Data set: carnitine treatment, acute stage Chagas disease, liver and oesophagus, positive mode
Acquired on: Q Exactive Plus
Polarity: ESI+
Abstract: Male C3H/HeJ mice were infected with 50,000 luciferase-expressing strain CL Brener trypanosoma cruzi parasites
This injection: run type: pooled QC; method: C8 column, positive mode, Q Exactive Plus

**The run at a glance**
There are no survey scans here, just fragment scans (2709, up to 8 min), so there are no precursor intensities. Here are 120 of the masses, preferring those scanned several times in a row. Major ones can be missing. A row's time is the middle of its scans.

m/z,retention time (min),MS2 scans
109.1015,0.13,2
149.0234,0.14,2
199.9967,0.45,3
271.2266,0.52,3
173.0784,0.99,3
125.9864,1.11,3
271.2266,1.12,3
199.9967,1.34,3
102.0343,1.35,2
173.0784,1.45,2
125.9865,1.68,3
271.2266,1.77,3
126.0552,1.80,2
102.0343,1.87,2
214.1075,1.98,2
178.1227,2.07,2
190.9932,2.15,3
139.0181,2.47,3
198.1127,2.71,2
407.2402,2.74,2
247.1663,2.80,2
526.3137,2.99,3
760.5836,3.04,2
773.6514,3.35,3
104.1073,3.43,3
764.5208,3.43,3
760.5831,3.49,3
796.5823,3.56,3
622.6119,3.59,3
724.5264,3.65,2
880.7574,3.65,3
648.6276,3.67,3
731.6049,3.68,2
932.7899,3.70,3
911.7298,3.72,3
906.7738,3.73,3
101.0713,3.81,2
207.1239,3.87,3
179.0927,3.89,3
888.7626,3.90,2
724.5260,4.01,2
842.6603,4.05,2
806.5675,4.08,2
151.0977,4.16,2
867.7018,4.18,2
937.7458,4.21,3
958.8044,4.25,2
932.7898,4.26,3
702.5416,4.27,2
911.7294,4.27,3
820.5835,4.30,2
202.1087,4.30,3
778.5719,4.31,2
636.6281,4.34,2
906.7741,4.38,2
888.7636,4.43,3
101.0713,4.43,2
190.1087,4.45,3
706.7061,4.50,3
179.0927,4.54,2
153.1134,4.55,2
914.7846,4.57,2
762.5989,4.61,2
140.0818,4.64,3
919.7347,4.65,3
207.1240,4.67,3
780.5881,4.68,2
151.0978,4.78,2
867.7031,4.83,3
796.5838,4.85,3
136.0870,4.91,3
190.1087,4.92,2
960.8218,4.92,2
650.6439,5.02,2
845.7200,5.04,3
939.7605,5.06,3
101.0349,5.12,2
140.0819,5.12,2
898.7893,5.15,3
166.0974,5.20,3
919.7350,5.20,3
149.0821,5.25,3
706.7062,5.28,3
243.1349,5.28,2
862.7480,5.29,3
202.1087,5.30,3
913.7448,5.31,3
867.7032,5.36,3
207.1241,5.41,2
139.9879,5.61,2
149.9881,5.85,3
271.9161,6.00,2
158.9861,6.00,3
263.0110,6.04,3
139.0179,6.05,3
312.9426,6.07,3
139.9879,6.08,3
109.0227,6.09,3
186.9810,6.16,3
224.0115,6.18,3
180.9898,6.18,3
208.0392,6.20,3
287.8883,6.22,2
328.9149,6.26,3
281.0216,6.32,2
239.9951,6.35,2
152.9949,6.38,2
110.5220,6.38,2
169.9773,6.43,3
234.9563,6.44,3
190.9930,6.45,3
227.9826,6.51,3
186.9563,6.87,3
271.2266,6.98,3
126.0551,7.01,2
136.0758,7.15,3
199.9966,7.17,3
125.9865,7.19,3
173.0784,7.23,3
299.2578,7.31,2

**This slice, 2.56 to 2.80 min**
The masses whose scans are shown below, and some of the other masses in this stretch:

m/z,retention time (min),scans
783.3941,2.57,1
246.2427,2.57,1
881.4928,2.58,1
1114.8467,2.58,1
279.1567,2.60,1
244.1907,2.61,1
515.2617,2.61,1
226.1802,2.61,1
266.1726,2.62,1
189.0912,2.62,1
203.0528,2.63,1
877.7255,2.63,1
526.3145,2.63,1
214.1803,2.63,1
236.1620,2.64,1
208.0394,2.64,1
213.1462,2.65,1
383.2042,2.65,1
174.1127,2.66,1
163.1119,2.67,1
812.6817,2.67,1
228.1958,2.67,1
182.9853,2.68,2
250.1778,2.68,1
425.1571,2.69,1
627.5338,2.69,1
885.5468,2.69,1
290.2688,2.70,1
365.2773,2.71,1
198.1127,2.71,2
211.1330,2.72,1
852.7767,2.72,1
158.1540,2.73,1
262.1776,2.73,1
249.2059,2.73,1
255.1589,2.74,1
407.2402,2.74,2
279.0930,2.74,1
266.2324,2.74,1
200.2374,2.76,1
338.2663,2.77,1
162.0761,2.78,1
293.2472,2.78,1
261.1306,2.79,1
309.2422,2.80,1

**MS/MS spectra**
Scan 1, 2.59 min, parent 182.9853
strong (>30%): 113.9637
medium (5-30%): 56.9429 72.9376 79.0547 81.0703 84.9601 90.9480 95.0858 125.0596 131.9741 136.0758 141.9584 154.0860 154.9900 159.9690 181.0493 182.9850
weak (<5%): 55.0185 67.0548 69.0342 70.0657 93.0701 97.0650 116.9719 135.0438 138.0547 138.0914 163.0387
Reads as iron adduct ion (FeC5H7N2O2+). (p = 0.76)

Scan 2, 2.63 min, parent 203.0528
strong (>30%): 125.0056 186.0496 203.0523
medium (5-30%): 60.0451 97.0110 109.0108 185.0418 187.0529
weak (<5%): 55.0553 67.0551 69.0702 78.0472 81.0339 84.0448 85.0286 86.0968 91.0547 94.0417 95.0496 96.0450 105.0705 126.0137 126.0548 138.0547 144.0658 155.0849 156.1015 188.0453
Neutral losses: H2O to 185.0418, C6H6 to 125.0056. Likely Diphenylsulfoxide, [O-][S+](c1ccccc1)c1ccccc1 (C12H10OS, [M+H]+). (p = 0.77).
Chance of each structure for C12H10OS [M+H]+: 0.77 Diphenylsulfoxide, [O-][S+](c1ccccc1)c1ccccc1; 0.23 other

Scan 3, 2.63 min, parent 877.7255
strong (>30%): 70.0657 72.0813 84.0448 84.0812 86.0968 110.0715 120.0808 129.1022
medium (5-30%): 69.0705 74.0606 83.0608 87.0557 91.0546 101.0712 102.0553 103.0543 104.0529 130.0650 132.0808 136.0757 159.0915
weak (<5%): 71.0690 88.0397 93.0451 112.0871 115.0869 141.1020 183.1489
Small ions: 129.1022 C6H13N2O+, 120.0808 C8H10N+, 86.0968 C5H12N+, 84.0812 C5H10N+, 70.0657 C4H8N+. Commonly read as 120.0808 (phenylalanine immonium), 86.0968 (leucine or isoleucine immonium), 84.0812 (lysine or pipecolate immonium), though other structures fit.

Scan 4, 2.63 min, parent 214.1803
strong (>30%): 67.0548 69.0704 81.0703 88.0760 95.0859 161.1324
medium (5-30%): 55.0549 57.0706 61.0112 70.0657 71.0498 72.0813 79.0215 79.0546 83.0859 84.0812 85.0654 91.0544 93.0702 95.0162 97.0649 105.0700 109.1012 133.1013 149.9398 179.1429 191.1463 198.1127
Ion formula C12H24NO2+; adduct and structure open. (p = 0.95)

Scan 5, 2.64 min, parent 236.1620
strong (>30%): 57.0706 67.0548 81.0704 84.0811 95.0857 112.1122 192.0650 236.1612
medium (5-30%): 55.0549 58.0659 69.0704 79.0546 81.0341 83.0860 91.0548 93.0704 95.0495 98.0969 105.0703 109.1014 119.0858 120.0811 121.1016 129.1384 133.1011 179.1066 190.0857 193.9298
Ion formula C12H23NNaO2+; adduct and structure open. This ion alone may not settle the call. (p = 0.93)

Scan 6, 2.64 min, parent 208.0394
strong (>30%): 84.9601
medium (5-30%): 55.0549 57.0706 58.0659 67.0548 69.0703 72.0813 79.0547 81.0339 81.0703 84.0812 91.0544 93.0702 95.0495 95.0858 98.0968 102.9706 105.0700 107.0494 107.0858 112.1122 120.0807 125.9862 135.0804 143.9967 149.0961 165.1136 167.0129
Reads as inorganic or metal-containing ion. A better scan would help confirm this. (p = 0.78)

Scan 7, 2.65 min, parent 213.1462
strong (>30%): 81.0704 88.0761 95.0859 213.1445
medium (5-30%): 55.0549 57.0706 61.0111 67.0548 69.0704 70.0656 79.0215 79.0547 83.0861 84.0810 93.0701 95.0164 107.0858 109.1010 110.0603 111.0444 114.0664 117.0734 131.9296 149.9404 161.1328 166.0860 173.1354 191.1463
Small ions: 114.0664 C4H8N3O+.

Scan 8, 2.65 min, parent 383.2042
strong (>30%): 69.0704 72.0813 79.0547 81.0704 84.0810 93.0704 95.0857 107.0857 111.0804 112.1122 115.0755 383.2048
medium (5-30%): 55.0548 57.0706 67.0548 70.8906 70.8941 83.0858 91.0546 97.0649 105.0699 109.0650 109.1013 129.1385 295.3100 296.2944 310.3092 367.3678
Small ions: 112.1122 C7H14N+, 111.0804 C7H11O+, 107.0857 C8H11+, 79.0547 C6H7+, 72.0813 C4H10N+.

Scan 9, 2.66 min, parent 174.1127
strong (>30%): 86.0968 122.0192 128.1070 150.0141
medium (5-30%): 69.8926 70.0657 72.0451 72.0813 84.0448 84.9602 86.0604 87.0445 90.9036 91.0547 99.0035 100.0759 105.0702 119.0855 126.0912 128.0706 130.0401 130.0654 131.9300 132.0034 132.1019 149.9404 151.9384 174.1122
Neutral losses: C2H2O to 132.1019, CH2O2 to 128.1070, C2H6O to 128.0706. C8H16NO3+; most likely C8H15NO3 as [M+H]+. No structure assigned. (p = 0.83).
Chance of each structure for C8H15NO3 [M+H]+: 0.35 N-acetyl-l-leucine, CC(=O)NC(CC(C)C)C(=O)O; 0.03 N-acetyl-d-norleucine, CCCCC(NC(C)=O)C(=O)O; 0.62 other

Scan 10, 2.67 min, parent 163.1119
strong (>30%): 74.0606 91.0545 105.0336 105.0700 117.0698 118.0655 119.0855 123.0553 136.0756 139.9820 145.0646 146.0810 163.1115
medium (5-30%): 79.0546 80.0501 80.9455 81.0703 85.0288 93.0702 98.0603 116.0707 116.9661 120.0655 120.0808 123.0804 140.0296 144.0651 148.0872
Neutral losses: C2H6O to 117.0698. Small ions: 119.0855 C9H11+, 118.0655 C8H8N+, 117.0698 C9H9+, 105.0700 C8H9+, 91.0545 C7H7+. Commonly read as 91.0545 (benzyl or tropylium), though other structures fit.

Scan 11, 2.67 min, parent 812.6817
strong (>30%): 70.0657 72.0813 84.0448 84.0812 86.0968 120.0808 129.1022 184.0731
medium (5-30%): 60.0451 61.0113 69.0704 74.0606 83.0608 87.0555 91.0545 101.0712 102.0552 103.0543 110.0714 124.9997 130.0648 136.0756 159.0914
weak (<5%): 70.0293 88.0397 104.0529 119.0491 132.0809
Small ions: 120.0808 C8H10N+, 86.0968 C5H12N+, 84.0812 C5H10N+, 84.0448 C4H6NO+, 70.0657 C4H8N+. Commonly read as 120.0808 (phenylalanine immonium), 84.0812 (lysine or pipecolate immonium), 84.0448 (glutamate or glutamine fragment), though other structures fit.

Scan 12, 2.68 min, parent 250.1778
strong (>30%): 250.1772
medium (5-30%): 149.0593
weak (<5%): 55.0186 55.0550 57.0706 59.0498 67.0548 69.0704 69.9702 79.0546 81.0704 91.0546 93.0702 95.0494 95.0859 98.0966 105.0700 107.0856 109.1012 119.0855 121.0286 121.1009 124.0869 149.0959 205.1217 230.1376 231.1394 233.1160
Neutral losses: C2H7N to 205.1217. Ion formula C13H25NNaO2+; adduct and structure open. This ion alone may not settle the call. (p = 0.96)

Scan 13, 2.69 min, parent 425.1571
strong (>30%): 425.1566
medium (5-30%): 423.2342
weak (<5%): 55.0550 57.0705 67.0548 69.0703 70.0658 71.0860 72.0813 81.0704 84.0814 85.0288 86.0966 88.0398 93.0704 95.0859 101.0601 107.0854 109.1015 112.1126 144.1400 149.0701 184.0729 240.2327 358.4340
Small ions: 86.0966 C5H12N+, 84.0814 C5H10N+, 81.0704 C6H9+, 69.0703 C5H9+, 57.0705 C4H9+.

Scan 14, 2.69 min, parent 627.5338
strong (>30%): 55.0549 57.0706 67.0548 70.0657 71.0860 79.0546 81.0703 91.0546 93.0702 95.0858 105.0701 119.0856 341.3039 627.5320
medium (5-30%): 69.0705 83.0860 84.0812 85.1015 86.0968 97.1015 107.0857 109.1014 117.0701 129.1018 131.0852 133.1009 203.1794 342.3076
Small ions: 95.0858 C7H11+, 91.0546 C7H7+, 81.0703 C6H9+, 67.0548 C5H7+, 57.0706 C4H9+. Commonly read as 91.0546 (benzyl or tropylium), though other structures fit.

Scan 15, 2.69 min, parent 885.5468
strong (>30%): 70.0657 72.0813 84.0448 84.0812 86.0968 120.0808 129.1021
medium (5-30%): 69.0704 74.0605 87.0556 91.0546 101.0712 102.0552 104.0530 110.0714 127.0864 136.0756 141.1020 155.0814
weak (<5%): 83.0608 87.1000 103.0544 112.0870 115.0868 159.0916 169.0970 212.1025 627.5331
Small ions: 120.0808 C8H10N+, 86.0968 C5H12N+, 84.0812 C5H10N+, 72.0813 C4H10N+, 70.0657 C4H8N+. Commonly read as 120.0808 (phenylalanine immonium), 86.0968 (leucine or isoleucine immonium), 84.0812 (lysine or pipecolate immonium), though other structures fit.

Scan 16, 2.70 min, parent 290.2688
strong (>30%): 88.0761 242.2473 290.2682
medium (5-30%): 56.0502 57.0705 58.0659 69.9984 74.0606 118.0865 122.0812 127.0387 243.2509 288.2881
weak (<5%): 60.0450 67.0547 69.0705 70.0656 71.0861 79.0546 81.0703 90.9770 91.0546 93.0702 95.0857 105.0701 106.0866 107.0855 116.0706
C16H36NO3+; most likely C16H35NO3 as [M+H]+. No structure assigned. (p = 0.85). Likely class: Organonitrogen compounds.
Chance of each structure for C16H35NO3 [M+H]+: 0.49 N,N-bis(2-hydroxyethyl)dodecan-1-amine oxide, CCCCCCCCCCCC[N+]([O-])(CCO)CCO; 0.51 other

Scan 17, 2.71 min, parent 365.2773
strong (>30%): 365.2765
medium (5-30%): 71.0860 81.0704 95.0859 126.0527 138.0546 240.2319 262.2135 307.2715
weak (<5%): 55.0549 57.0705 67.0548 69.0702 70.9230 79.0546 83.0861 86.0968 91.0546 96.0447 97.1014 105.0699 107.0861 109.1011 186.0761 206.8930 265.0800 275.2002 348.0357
Likely Lauramidopropyl betaine, CCCCCCCCCCCC(=O)NCCC[N+](C)(C)CC(=O)[O-] or a close isomer (C19H38N2O3, [M+Na]+). (p = 0.82) Likely class: Carboxylic acids and derivatives.

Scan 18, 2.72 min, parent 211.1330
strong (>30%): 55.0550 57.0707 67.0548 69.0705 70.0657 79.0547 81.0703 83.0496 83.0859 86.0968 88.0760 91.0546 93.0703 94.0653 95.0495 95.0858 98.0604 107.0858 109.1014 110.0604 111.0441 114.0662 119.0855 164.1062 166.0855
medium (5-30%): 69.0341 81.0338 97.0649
Small ions: 95.0858 C7H11+, 88.0760 C4H10NO+, 86.0968 C5H12N+, 81.0703 C6H9+, 67.0548 C5H7+. Commonly read as 86.0968 (leucine or isoleucine immonium), though other structures fit.

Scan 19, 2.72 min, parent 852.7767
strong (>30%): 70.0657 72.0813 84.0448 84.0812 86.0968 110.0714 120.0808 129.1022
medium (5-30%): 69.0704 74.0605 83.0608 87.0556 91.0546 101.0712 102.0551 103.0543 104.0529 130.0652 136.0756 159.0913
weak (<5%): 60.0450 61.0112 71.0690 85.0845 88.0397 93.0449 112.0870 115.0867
Small ions: 129.1022 C6H13N2O+, 120.0808 C8H10N+, 86.0968 C5H12N+, 84.0812 C5H10N+, 70.0657 C4H8N+. Commonly read as 120.0808 (phenylalanine immonium), 84.0812 (lysine or pipecolate immonium), 70.0657 (proline immonium), though other structures fit.

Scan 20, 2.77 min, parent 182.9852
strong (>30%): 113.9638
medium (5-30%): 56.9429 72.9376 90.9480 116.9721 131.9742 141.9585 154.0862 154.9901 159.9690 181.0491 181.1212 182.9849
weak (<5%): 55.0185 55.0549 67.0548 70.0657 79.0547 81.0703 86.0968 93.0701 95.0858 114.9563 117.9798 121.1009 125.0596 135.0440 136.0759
Reads as iron adduct ion (FeC5H7N2O2+). (p = 0.76)

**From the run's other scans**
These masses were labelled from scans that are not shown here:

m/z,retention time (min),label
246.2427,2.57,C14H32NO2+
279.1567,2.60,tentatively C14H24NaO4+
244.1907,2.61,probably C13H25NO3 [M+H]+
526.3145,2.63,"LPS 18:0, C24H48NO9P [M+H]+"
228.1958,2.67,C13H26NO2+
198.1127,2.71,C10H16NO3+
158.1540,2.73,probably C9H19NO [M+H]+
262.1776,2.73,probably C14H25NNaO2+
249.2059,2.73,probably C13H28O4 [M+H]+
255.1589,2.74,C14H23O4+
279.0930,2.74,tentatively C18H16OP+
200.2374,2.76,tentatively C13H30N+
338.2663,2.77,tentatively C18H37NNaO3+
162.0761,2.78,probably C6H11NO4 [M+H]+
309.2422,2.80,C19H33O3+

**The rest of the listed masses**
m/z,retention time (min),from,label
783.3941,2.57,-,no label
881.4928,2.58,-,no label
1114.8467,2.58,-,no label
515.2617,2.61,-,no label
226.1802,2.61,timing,probably [M+H-H2O]+ of the molecule that gives 244.1907 (C13H25NO3)
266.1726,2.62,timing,probably [M+Na]+ of the molecule that gives 244.1907 (C13H25NO3)
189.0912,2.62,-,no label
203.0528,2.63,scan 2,"likely Diphenylsulfoxide, C12H10OS [M+H]+, usually a lab contaminant"
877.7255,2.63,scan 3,no label
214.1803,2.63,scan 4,C12H24NO2+
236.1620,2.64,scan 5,probably C12H23NNaO2+
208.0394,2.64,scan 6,probably an inorganic or metal-containing ion
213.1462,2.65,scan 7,no label
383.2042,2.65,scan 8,no label
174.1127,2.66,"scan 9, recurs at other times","probably C8H15NO3 [M+H]+ (perhaps background, or a peak's tail)"
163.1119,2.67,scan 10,no label
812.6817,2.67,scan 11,no label
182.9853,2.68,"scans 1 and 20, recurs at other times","probably an iron adduct ion (perhaps background, or a peak's tail)"
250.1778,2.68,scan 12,probably C13H25NNaO2+
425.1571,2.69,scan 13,no label
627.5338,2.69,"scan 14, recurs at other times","no label (perhaps background, or a peak's tail)"
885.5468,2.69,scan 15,no label
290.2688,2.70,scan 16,probably C16H35NO3 [M+H]+
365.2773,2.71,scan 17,"likely Lauramidopropyl betaine or an isomer, C19H38N2O3 [M+Na]+, usually a lab contaminant"
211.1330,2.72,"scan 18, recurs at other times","no label (perhaps background, or a peak's tail)"
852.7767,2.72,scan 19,no label
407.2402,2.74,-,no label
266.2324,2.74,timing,probably [M+NH4]+ of the molecule that gives 249.2059 (C13H28O4)
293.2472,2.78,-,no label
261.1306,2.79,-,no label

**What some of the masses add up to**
- At 2.61 min, 3 masses probably come from one molecule, C13H25NO3: 244.1907 [M+H]+, 266.1726 [M+Na]+ and 226.1802 [M+H-H2O]+.
- At 2.73 min, 2 masses probably come from one molecule, C13H28O4: 249.2059 [M+H]+ and 266.2324 [M+NH4]+.